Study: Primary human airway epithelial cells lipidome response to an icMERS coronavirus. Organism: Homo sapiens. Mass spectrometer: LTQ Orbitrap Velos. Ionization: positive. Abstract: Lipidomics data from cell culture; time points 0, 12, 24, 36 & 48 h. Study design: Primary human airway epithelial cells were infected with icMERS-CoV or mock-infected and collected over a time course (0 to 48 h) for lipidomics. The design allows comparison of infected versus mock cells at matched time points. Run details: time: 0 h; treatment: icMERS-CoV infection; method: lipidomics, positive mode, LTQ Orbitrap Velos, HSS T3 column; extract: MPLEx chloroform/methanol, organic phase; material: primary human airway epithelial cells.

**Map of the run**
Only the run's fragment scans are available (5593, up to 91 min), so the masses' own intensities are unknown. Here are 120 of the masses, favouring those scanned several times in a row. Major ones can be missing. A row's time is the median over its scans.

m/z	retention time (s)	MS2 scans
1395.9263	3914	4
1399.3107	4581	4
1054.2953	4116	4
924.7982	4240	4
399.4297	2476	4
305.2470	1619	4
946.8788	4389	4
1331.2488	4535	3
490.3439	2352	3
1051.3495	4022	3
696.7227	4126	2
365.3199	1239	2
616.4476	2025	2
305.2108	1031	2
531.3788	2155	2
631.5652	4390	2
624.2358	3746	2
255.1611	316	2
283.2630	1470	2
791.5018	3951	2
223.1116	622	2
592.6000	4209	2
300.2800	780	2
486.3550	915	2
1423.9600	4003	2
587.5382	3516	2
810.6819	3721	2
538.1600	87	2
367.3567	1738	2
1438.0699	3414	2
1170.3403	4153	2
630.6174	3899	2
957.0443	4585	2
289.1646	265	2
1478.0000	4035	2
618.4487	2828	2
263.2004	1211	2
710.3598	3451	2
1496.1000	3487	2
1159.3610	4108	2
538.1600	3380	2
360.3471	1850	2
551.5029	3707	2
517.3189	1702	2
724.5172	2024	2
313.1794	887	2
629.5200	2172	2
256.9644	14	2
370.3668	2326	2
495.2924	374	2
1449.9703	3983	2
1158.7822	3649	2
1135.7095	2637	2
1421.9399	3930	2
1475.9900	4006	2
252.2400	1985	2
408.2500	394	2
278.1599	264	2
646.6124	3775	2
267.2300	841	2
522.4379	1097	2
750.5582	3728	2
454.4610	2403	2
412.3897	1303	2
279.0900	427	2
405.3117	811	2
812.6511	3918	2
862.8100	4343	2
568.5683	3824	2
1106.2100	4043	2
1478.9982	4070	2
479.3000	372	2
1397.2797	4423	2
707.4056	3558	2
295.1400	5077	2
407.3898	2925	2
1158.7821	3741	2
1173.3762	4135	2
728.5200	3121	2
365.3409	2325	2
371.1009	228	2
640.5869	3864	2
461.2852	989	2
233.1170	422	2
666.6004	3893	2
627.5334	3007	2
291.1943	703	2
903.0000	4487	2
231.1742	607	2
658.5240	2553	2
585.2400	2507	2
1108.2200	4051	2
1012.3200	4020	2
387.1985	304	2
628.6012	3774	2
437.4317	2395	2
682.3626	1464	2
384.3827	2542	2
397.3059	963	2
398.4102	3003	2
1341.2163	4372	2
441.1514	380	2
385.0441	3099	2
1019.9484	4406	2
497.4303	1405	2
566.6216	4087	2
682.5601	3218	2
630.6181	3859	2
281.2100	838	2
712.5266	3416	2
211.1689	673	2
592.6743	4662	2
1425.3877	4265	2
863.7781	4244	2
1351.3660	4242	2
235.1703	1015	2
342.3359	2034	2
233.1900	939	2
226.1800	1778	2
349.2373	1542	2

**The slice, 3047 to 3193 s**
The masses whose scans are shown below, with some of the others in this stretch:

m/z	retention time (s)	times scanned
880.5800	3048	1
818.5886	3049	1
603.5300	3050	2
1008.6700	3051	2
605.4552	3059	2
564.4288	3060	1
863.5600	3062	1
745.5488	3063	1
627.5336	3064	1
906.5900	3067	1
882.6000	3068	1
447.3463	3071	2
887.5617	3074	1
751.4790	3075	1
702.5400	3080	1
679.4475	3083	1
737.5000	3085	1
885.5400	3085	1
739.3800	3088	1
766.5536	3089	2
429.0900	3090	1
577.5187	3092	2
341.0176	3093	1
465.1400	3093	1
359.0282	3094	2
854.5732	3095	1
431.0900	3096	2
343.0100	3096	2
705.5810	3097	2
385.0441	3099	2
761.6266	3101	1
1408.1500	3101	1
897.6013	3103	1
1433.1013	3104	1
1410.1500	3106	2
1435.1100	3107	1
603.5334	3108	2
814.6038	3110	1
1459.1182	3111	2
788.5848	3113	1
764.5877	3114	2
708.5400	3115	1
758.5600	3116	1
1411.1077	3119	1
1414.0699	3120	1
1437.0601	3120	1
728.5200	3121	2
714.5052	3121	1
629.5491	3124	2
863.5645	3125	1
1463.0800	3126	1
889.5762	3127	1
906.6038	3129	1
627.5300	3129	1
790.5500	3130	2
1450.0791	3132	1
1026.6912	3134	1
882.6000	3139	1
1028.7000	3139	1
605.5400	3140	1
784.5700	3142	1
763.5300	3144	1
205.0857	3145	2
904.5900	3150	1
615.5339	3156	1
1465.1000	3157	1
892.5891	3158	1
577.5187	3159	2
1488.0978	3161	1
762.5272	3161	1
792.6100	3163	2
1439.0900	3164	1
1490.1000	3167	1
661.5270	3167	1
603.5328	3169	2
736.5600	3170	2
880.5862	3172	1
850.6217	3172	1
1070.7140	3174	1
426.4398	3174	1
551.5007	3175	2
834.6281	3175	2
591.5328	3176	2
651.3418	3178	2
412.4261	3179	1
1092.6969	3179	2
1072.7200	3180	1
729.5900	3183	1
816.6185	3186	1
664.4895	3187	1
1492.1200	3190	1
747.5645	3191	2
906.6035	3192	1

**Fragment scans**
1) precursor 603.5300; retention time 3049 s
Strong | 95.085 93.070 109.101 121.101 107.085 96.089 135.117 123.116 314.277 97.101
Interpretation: By mass alone: 135.117 C10H15+, 123.116 C9H15+, 121.101 C9H13+, 109.101 C8H13+, 107.085 C8H11+, 97.101 C7H13+, 95.085 C7H11+, 93.070 C7H9+. Ranked ion formulas (unconfirmed): C34H71N2O6+ 0.29.

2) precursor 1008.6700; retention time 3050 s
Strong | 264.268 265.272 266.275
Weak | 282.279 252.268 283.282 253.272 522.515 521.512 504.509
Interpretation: Ion formula probably C52H96NO17+. What was isolated is the M+2 isotope of that ion. Estimated probability 0.73.

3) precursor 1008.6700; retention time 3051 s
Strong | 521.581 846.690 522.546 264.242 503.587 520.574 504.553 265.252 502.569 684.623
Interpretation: Ion formula probably C52H96NO17+. What was isolated is the M+2 isotope of that ion.

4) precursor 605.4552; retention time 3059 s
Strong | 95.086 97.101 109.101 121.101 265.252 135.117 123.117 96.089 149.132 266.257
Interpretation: Ion formula probably C32H65N2O6S+. This ion alone may not settle the call. Estimated probability 0.89.
Annotated peaks:
95.086: C7H11+
97.101: C7H13+
109.101: C8H13+
121.101: C9H13+
123.117: C9H15+
135.117: C10H15+
149.132: C11H17+
265.252: C18H33O+

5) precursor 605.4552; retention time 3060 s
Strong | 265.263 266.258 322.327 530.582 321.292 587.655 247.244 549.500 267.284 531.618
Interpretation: Ion formula probably C40H61O4+.

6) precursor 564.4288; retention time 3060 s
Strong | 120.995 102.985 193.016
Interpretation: C30H62NO6S+; most likely C30H58O6S as [M+NH4]+. No structure assigned. Estimated probability 0.83.
Annotated peaks:
102.985: C3H3O2S+
120.995: C3H5O3S+
193.016: C6H9O5S+
Structure candidates for C30H58O6S [M+NH4]+, most likely first:
46% Propanoic acid, 3,3'-sulfonylbis-, didodecyl ester, CCCCCCCCCCCCOC(=O)CCS(=O)(=O)CCC(=O)OCCCCCCCCCCCC
54% none of these

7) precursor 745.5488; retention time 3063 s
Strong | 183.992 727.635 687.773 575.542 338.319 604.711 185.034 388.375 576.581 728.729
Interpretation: Tentatively the lipid PC 32:3 (C40H74NO8P, [M+NH4]+).

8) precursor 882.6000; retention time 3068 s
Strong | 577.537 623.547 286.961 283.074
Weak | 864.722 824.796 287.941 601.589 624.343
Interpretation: Ion formula probably C52H85NO8P+. Estimated probability 0.58.
Annotated peaks:
283.074: C20H11O2+
601.589: C41H77O2+
624.343: C36H51NO6P+

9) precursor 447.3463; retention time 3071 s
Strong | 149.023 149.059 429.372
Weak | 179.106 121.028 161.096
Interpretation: Ion formula probably C28H47O4+. Estimated probability 0.84.
Annotated peaks:
121.028: C7H5O2+
149.023: C8H5O3+
149.059: C9H9O2+
161.096: C11H13O+
179.106: C11H15O2+

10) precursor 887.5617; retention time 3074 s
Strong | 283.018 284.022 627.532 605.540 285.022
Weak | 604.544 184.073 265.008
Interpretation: C45H85NaO13P+; most likely C45H85O13P as [M+Na]+. No structure assigned. This scan alone may not settle the call. Estimated probability 0.90.
Annotated peaks:
265.008: C6H11NaO8P+
283.018: C6H13NaO9P+

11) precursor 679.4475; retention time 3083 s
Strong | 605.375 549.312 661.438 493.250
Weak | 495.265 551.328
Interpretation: Mass differences fit H2O to 661.438. Ranked ion formulas (unconfirmed): C42H64O5P+ 0.45; C32H63N4O11+ 0.18.

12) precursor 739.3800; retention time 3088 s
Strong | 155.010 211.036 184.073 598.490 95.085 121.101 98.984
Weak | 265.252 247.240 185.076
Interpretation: By mass alone: 121.101 C9H13+, 95.085 C7H11+.

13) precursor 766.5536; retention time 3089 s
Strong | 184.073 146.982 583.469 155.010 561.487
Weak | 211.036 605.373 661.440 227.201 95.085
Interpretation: Ion formula probably C40H81NO10P+. This scan alone may not settle the call. Estimated probability 0.58.
Annotated peaks:
95.085: C7H11+
155.010: C3H8O5P+
184.073: C5H15NO4P+
211.036: C6H12O6P+
227.201: C14H27O2+

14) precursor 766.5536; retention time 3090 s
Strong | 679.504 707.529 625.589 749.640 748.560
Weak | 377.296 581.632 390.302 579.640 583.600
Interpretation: Ion formula probably C40H81NO10P+. This scan alone may not settle the call.

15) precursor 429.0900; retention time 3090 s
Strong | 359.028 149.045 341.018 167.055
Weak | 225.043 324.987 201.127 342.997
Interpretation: Reads as siloxane background ion. Estimated probability 0.95.

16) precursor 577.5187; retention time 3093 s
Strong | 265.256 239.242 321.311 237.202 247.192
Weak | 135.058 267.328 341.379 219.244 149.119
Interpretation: Ion formula probably C37H69O4+.

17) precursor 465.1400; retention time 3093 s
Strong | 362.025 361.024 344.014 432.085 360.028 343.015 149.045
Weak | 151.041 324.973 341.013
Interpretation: No annotation.

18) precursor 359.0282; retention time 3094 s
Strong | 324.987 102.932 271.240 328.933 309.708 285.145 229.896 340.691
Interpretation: Reads as inorganic or metal-containing ion. Estimated probability 0.65.

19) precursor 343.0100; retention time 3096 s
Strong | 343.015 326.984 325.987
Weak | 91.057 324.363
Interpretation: Reads as inorganic or metal-containing ion. Estimated probability 0.80.

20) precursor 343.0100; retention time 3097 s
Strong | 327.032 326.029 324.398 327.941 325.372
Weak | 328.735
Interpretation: Reads as inorganic or metal-containing ion. This scan alone may not settle the call. Estimated probability 0.78.

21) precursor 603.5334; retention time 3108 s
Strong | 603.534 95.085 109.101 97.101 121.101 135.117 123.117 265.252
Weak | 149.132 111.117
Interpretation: C39H71O4+; most likely C39H72O5 as [M+H-H2O]+. No structure assigned. Estimated probability 0.89.
Annotated peaks:
95.085: C7H11+
97.101: C7H13+
109.101: C8H13+
111.117: C8H15+
121.101: C9H13+
123.117: C9H15+
135.117: C10H15+
149.132: C11H17+
265.252: C18H33O+
603.534: precursor

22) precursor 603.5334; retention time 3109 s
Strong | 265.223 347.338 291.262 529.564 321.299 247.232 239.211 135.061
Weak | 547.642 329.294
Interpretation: Ion formula probably C39H71O4+.

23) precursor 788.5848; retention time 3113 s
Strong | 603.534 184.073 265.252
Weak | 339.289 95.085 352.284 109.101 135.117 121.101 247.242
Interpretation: By mass alone: 135.117 C10H15+, 109.101 C8H13+, 95.085 C7H11+.

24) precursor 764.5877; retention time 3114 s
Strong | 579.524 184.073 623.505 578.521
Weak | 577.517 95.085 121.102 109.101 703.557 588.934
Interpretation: By mass alone: 121.102 C9H13+, 109.101 C8H13+, 95.085 C7H11+.

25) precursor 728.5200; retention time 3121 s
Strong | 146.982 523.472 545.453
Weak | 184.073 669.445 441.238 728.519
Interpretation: C38H76NNaO8P+; most likely C38H76NO8P as [M+Na]+. No structure assigned. Estimated probability 0.90. Class: Glycerophospholipids.
Annotated peaks:
146.982: C2H5NaO4P+
441.238: C21H39NaO6P+
523.472: C33H63O4+
669.445: C35H67NaO8P+ (loss of C3H9N)
728.519: precursor

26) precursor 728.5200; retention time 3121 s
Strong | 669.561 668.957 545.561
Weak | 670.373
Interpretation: Ion formula C38H76NNaO8P+; adduct and structure open. This scan alone may not settle the call. Some main peaks are unassigned, so the spectrum may be mixed.

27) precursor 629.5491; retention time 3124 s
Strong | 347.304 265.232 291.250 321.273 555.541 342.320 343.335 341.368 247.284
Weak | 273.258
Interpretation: Ion formula C41H73O4+; adduct and structure open. This scan alone may not settle the call. Some main peaks are unassigned, so the spectrum may be mixed.

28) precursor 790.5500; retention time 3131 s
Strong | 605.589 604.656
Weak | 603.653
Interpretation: Ion formula probably C42H79NO10P+. What was isolated is the M+2 isotope of that ion.

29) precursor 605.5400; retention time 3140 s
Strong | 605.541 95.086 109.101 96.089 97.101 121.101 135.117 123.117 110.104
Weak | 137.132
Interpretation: By mass alone: 137.132 C10H17+, 135.117 C10H15+, 123.117 C9H15+, 121.101 C9H13+, 109.101 C8H13+, 97.101 C7H13+, 95.086 C7H11+.

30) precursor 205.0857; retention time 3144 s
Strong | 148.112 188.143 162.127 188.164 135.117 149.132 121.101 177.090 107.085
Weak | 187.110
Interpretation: Ion formula probably C12H13O3+. The call may need more than this one scan.

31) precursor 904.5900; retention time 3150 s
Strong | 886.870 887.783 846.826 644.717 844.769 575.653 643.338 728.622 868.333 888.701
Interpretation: Ion formula probably C47H87NO13P+. Some main peaks are unassigned, so the spectrum may be mixed.

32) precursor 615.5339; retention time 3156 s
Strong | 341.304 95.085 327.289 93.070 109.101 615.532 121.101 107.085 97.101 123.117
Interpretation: Ion formula probably C40H71O4+. Estimated probability 0.87.
Annotated peaks:
93.070: C7H9+
95.085: C7H11+
97.101: C7H13+
107.085: C8H11+
109.101: C8H13+
121.101: C9H13+
123.117: C9H15+
327.289: C20H39O3+
341.304: C21H41O3+
615.532: precursor

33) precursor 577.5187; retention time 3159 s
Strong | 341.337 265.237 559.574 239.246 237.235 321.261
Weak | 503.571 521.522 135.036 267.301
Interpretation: Ion formula C37H69O4+; adduct and structure open. This scan alone may not settle the call.

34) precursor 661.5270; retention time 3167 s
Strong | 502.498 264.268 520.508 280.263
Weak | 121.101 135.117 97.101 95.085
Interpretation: Probably PE-Cer 34:1;O2, C36H73N2O6P, as [M+H]+. Estimated probability 0.83.
Annotated peaks:
95.085: C7H11+
97.101: C7H13+
121.101: C9H13+
135.117: C10H15+
264.268: C18H34N+
280.263: C18H34NO+
502.498: C34H64NO+
520.508: C34H66NO2+

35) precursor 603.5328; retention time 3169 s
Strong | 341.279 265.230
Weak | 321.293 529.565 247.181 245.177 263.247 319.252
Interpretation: Ion formula C39H71O4+; adduct and structure open. This scan alone may not settle the call. Some main peaks are unassigned, so the spectrum may be mixed.

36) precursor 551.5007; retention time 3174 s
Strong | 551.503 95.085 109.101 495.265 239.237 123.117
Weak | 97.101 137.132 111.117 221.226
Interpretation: Ion formula C35H67O4+; adduct and structure open. Estimated probability 1.00. Class: Glycerolipids.
Annotated peaks:
95.085: C7H11+
97.101: C7H13+
109.101: C8H13+
111.117: C8H15+
123.117: C9H15+
137.132: C10H17+
221.226: C16H29+
239.237: C16H31O+
551.503: precursor

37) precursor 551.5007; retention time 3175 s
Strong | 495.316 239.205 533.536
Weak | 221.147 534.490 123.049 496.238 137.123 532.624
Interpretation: Ion formula C35H67O4+; adduct and structure open. This scan alone may not settle the call.

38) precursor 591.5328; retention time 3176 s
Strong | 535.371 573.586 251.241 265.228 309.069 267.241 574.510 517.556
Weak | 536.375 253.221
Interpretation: Ion formula C38H71O4+; adduct and structure open. This scan alone may not settle the call.

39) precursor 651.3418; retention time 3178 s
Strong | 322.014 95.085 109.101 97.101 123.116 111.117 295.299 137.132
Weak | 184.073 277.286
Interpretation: By mass alone: 137.132 C10H17+, 123.116 C9H15+, 111.117 C8H15+, 109.101 C8H13+, 97.101 C7H13+, 95.085 C7H11+.

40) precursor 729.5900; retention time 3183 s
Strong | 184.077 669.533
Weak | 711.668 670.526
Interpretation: Ion formula probably C41H82N2O6P+. This scan alone may not settle the call.

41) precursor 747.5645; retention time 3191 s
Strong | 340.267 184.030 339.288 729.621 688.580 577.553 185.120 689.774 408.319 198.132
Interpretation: Ion formula probably C40H80N2O8P+.

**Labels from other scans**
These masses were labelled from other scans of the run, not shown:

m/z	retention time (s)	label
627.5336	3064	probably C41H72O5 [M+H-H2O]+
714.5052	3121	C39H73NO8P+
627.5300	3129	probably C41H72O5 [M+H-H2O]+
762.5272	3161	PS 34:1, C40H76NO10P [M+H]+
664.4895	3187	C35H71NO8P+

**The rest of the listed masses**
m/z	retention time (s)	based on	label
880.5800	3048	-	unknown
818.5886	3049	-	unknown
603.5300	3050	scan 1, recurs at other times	unknown (perhaps background, or a peak's tail)
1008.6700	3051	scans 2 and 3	perhaps an isotope peak of C52H96NO17+
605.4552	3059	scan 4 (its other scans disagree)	tentatively C32H65N2O6S+
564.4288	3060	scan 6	probably C30H58O6S [M+NH4]+
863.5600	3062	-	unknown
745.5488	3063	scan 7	tentatively PC 32:3, C40H74NO8P [M+NH4]+
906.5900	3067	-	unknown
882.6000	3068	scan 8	tentatively C52H85NO8P+
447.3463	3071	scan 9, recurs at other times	tentatively C28H47O4+ (perhaps background, or a peak's tail)
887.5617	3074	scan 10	probably C45H85O13P [M+Na]+
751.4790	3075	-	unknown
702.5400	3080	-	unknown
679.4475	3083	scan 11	unknown
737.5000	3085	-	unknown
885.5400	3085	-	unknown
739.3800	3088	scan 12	unknown
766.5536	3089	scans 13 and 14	tentatively C40H81NO10P+
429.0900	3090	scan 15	probably a siloxane background ion
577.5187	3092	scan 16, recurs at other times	tentatively C37H69O4+ (perhaps background, or a peak's tail)
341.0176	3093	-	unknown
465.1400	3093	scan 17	unknown
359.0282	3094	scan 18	probably an inorganic or metal-containing ion
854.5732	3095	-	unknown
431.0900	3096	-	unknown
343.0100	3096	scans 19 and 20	probably an inorganic or metal-containing ion
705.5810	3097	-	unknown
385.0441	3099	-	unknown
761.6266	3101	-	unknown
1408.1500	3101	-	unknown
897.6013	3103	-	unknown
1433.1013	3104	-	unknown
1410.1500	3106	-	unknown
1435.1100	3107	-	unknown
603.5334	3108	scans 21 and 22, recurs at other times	probably C39H72O5 [M+H-H2O]+ (perhaps background, or a peak's tail)
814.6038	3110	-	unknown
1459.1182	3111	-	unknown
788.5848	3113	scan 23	unknown
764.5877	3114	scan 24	unknown
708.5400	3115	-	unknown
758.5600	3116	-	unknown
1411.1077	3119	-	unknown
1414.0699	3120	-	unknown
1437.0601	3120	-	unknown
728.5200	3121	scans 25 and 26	probably C38H76NO8P [M+Na]+
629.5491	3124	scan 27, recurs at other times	probably C41H73O4+ (the spectrum may be mixed) (perhaps background, or a peak's tail)
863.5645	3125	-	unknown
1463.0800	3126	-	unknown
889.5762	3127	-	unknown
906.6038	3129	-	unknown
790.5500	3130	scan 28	perhaps an isotope peak of C42H79NO10P+
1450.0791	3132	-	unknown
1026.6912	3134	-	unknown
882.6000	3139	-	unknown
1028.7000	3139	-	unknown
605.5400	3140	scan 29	unknown
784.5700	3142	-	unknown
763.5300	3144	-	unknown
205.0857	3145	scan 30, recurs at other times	tentatively C12H13O3+ (perhaps background, or a peak's tail)
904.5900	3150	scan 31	tentatively C47H87NO13P+ (the spectrum may be mixed)
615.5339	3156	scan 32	tentatively C40H71O4+
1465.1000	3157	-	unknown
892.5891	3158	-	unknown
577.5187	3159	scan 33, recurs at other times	probably C37H69O4+ (perhaps background, or a peak's tail)
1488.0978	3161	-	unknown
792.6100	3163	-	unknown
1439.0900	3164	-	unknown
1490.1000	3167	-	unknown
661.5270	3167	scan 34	likely PE-Cer 34:1;O2, C36H73N2O6P [M+H]+
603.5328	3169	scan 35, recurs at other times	probably C39H71O4+ (the spectrum may be mixed) (perhaps background, or a peak's tail)
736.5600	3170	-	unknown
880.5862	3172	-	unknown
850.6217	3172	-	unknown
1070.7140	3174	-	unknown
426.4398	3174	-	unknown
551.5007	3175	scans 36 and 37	C35H67O4+
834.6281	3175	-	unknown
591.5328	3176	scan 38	probably C38H71O4+
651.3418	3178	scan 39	unknown
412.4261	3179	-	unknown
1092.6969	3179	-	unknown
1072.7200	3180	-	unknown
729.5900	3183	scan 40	tentatively C41H82N2O6P+
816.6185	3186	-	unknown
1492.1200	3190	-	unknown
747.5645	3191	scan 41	tentatively C40H80N2O8P+
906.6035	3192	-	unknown